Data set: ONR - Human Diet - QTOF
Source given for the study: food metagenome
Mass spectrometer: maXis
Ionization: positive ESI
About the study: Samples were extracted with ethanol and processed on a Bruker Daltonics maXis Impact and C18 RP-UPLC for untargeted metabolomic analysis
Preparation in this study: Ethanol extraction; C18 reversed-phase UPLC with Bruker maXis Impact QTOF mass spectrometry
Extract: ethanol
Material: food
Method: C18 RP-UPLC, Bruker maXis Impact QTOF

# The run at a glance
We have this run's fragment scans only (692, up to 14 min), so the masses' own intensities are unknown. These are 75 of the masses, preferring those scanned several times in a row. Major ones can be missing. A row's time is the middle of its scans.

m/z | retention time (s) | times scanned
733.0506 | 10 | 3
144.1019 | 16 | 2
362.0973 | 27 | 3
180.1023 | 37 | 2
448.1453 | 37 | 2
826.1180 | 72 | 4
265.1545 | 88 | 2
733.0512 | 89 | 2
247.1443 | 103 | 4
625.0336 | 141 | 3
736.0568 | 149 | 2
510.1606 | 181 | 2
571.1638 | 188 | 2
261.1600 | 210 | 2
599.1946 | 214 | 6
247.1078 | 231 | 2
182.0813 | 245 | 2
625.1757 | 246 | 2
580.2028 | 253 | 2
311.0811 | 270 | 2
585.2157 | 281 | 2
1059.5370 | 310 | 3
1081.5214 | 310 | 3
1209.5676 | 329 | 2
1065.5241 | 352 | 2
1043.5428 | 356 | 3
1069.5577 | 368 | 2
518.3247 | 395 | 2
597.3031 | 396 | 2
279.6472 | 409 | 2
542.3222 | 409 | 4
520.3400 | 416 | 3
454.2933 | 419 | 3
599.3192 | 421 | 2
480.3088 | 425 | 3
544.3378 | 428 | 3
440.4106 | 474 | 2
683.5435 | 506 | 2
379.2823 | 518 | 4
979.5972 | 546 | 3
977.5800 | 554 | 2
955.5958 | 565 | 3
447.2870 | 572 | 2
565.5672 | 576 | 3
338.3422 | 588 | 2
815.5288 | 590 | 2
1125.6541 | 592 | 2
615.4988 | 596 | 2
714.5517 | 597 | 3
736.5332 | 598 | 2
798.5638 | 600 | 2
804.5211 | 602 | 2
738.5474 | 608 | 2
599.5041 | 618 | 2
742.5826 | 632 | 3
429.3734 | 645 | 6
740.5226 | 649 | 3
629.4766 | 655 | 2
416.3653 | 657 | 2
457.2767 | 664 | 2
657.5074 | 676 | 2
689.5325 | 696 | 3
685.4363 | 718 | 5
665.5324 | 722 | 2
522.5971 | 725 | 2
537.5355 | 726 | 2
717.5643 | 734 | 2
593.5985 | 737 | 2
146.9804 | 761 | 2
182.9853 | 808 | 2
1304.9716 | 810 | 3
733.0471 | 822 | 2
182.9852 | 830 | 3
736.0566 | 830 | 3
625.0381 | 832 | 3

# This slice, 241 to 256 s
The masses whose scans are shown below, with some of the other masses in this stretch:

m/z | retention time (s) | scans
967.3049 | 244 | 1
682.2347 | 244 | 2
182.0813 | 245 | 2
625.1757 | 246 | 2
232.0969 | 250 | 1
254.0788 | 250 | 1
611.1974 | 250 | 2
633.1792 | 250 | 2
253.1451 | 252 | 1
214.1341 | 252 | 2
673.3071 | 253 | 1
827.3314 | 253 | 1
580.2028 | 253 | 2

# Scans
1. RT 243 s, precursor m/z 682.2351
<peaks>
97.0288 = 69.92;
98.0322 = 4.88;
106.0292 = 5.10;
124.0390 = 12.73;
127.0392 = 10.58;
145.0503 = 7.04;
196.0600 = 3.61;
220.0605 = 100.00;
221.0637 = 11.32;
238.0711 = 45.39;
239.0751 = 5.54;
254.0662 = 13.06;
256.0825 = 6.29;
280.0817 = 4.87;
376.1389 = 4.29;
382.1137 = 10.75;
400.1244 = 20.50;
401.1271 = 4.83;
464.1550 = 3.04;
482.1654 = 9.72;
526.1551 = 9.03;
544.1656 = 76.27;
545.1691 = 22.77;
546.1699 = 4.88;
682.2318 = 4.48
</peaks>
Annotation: Assigned ions: 544.1656 C23H30NO14+, 400.1244 C17H22NO10+, 254.0662 C11H12NO6+, 238.0711 C11H12NO5+, 220.0605 C11H10NO4+, 97.0288 C5H5O2+. C31H40NO16+; most likely C31H39NO16 as [M+H]+. No structure assigned.

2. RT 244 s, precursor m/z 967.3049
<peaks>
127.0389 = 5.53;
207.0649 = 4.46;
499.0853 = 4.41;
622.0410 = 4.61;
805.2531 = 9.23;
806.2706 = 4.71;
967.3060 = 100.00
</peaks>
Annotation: Precursor loses C6H10O5 to 805.2531. Best ion formula, uncertain: C42H56NaO24+.

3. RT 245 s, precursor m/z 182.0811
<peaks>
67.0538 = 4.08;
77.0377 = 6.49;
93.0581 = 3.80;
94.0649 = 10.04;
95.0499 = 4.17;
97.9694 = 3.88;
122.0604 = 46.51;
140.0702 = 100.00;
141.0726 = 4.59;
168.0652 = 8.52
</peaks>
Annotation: Assigned product ions: 168.0652 C8H10NO3+, 140.0702 C7H10NO2+, 122.0604 C7H8NO+, 95.0499 C6H7O+, 94.0649 C6H8N+, 67.0538 C5H7+. C9H12NO3+; most likely C9H11NO3 as [M+H]+. No structure assigned.

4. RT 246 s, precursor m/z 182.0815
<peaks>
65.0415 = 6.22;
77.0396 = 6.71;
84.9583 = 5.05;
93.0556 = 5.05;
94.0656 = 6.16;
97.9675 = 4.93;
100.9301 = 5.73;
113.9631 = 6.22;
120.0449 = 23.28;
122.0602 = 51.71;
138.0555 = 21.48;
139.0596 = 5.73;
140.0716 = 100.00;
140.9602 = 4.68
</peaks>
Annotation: Precursor loses C2H2O to 140.0716, C2H4O2 to 122.0602. Fragment formulas: 140.0716 C7H10NO2+, 138.0555 C7H8NO2+, 122.0602 C7H8NO+, 120.0449 C7H6NO+. C9H12NO3+; most likely C9H11NO3 as [M+H]+. No structure assigned.

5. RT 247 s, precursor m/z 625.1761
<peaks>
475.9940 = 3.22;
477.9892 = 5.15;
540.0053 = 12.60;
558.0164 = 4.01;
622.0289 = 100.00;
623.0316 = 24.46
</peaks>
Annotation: The ion is C28H33O16+. Some main peaks are unassigned, so the spectrum may be mixed.

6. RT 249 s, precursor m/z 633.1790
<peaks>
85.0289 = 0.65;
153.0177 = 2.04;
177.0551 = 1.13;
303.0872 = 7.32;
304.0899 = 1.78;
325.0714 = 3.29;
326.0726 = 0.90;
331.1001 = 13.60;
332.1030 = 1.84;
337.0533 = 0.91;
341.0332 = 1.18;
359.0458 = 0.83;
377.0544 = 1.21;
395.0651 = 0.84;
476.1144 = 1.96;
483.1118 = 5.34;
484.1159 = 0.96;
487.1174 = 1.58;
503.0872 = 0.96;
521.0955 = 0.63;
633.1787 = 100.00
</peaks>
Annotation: Fragments: 483.1118 C19H24NaO13+, 331.1001 C12H20NaO9+, 325.0714 C18H13O6+, 303.0872 C16H15O6+. Hesperidin, COc1ccc(C2CC(=O)c3c(O)cc(OC4OC(COC5OC(C)C(O)C(O)C5O)C(O)C(O)C4O)cc3O2)cc1O or a close isomer (C28H34O15, [M+Na]+). Class: Flavonoids.
Ranked candidates for C28H34O15 [M+Na]+:
  Hesperidin, COc1ccc(C2CC(=O)c3c(O)cc(OC4OC(COC5OC(C)C(O)C(O)C5O)C(O)C(O)C4O)cc3O2)cc1O, p=31%
  Neohesperidin, COc1ccc(C2CC(=O)c3c(O)cc(OC4OC(CO)C(O)C(O)C4OC4OC(C)C(O)C(O)C4O)cc3O2)cc1O, p=10%
  COc1cc(C2CC(=O)c3c(O)cc(OC4OC(CO)C(O)C(O)C4OC4OC(C)C(O)C(O)C4O)cc3O2)ccc1O, p=4%
  none of these, p=55%

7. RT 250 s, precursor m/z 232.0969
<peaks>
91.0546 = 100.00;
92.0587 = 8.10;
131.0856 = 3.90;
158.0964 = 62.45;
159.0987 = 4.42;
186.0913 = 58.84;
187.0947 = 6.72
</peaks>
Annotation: Fragments: 158.0964 C11H12N+, 91.0546 C7H7+. C13H14NO3+; most likely C13H13NO3 as [M+H]+. No structure assigned.
Ranked candidates for C13H13NO3 [M+H]+:
  O=C(O)C(Cc1ccccc1)N1CC=CC1=O (in silico), p=9%
  O=C(O)C1CCC(=O)N1C=Cc1ccccc1 (in silico), p=4%
  1-benzyl-3-oxa-8-azabicyclo[3.2.1]octane-2,4-dione, O=C1OC(=O)C2(Cc3ccccc3)CCC1N2, p=4%
  none of these, p=83%

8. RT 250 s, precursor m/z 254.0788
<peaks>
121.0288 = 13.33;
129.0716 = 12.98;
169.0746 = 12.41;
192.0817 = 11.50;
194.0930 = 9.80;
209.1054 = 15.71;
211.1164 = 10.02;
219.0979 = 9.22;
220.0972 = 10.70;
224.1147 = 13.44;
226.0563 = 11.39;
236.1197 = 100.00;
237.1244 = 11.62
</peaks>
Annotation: Comes out with scan 7, and the two masses fit one molecule, C13H13NO3, as [M+H]+ there and [M+Na]+ here. The ion is then C13H13NNaO3+.

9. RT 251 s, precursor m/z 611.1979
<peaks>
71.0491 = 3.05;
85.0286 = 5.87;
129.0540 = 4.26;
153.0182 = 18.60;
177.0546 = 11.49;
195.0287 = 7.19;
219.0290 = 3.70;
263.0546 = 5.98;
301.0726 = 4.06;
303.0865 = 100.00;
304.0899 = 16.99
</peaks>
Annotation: Appears at about the same time as scan 6, and the two masses fit one molecule, C28H34O15, as [M+Na]+ there and [M+H]+ here. Fragments: 303.0865 C16H15O6+, 153.0182 C7H5O4+. [M+H]+ of C28H34O15; a weak lead is Hesperidin, COc1ccc(C2CC(=O)c3c(O)cc(OC4OC(COC5OC(C)C(O)C(O)C5O)C(O)C(O)C4O)cc3O2)cc1O or something close to it.

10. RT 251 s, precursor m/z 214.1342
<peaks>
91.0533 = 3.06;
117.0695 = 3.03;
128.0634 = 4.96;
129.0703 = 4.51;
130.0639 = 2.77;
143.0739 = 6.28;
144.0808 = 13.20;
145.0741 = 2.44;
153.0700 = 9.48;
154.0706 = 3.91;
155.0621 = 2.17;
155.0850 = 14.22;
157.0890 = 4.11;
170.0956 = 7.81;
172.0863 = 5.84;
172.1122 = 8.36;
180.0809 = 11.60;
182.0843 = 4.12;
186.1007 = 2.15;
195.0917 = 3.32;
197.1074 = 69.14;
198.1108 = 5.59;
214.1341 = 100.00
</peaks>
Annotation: Fragments: 197.1074 C13H13N2+, 172.1122 C12H14N+, 172.0863 C10H10N3+, 155.0850 C12H11+, 153.0700 C12H9+, 144.0808 C10H10N+. C13H16N3+; most likely C13H15N3 as [M+H]+. No structure assigned.

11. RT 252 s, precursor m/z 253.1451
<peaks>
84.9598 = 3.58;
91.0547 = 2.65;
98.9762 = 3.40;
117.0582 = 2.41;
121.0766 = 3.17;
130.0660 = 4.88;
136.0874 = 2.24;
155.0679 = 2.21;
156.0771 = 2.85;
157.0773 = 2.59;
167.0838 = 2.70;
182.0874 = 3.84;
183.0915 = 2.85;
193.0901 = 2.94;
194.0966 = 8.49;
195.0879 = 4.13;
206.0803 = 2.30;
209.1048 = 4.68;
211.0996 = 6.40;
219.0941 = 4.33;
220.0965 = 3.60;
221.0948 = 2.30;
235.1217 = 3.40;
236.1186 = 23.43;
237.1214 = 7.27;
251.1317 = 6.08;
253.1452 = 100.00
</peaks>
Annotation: Precursor loses NH3 to 236.1186. Fragment formulas: 236.1186 C15H14N3+, 194.0966 C14H12N+. C15H17N4+; most likely C15H16N4 as [M+H]+. No structure assigned.

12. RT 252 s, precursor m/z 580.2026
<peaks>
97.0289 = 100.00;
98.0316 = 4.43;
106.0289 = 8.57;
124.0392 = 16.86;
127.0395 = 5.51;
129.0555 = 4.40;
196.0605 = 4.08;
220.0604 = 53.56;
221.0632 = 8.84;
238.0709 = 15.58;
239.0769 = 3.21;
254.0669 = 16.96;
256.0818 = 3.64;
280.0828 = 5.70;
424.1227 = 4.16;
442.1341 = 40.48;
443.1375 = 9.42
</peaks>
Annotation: Fragment formulas: 442.1341 C19H24NO11+, 220.0604 C11H10NO4+, 97.0289 C5H5O2+. C27H34NO13+; most likely C27H33NO13 as [M+H]+. No structure assigned.

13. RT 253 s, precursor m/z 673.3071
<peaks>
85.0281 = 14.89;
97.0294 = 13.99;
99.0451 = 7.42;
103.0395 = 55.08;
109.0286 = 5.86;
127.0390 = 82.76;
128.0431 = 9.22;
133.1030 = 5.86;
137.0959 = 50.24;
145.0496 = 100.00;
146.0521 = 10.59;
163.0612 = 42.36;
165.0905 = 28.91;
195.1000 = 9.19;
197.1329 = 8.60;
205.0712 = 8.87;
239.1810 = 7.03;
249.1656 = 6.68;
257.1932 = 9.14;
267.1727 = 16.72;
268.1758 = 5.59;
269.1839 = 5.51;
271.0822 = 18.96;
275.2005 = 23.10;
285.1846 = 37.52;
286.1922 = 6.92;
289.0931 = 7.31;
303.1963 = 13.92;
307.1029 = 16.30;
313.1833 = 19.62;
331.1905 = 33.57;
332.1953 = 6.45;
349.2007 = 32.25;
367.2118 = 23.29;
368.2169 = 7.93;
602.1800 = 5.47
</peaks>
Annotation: Precursor loses C12H20O10 to 349.2007. Peaks explained: 145.0496 C6H9O4+, 137.0959 C9H13O+, 127.0390 C6H7O3+, 103.0395 C4H7O3+. C32H49O15+; most likely C32H48O15 as [M+H]+. No structure assigned.

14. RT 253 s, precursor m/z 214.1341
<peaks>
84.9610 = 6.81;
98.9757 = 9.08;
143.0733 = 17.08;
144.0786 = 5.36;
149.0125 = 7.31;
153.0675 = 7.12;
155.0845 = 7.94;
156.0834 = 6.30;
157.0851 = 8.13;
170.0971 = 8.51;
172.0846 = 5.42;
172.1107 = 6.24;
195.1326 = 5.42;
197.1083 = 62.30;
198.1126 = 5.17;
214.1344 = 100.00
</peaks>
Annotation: Precursor loses NH3 to 197.1083. Best ion formula, uncertain: C13H16N3+. The call may need more than this one scan.

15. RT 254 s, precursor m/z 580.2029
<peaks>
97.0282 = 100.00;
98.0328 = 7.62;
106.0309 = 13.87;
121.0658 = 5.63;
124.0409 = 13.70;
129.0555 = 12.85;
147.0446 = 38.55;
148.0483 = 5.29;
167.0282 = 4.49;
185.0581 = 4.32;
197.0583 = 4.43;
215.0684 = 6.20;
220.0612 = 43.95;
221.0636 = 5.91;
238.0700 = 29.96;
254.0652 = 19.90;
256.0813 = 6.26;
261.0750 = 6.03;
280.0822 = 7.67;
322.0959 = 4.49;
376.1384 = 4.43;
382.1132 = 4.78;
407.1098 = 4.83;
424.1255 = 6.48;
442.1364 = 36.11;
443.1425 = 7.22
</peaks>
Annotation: Fragments: 220.0612 C11H10NO4+, 147.0446 C9H7O2+, 97.0282 C5H5O2+. C27H34NO13+; most likely C27H33NO13 as [M+H]+. No structure assigned.

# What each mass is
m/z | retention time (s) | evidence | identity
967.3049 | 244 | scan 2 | tentatively C42H56NaO24+
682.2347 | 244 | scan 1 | probably C31H39NO16 [M+H]+
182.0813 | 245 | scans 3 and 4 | probably C9H11NO3 [M+H]+
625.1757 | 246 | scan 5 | probably C28H33O16+ (the spectrum may be mixed)
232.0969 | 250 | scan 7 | probably C13H13NO3 [M+H]+
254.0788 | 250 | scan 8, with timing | probably [M+Na]+ of the molecule that gives 232.0969 (C13H13NO3)
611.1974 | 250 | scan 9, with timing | probably [M+H]+ of the molecule that gives 633.1792 (Hesperidin or an isomer)
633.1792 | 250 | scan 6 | Hesperidin or an isomer, C28H34O15 [M+Na]+
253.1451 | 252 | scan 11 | probably C15H16N4 [M+H]+
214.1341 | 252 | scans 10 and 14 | probably C13H15N3 [M+H]+
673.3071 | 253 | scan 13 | probably C32H48O15 [M+H]+
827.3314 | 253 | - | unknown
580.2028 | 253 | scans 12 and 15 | probably C27H33NO13 [M+H]+

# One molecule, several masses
- At 250 s, 2 masses probably come from one molecule, C13H13NO3: 232.0969 [M+H]+ and 254.0788 [M+Na]+.
- At 250 s, 2 masses probably come from one molecule, Hesperidin or an isomer (C28H34O15): 633.1792 [M+Na]+ and 611.1974 [M+H]+.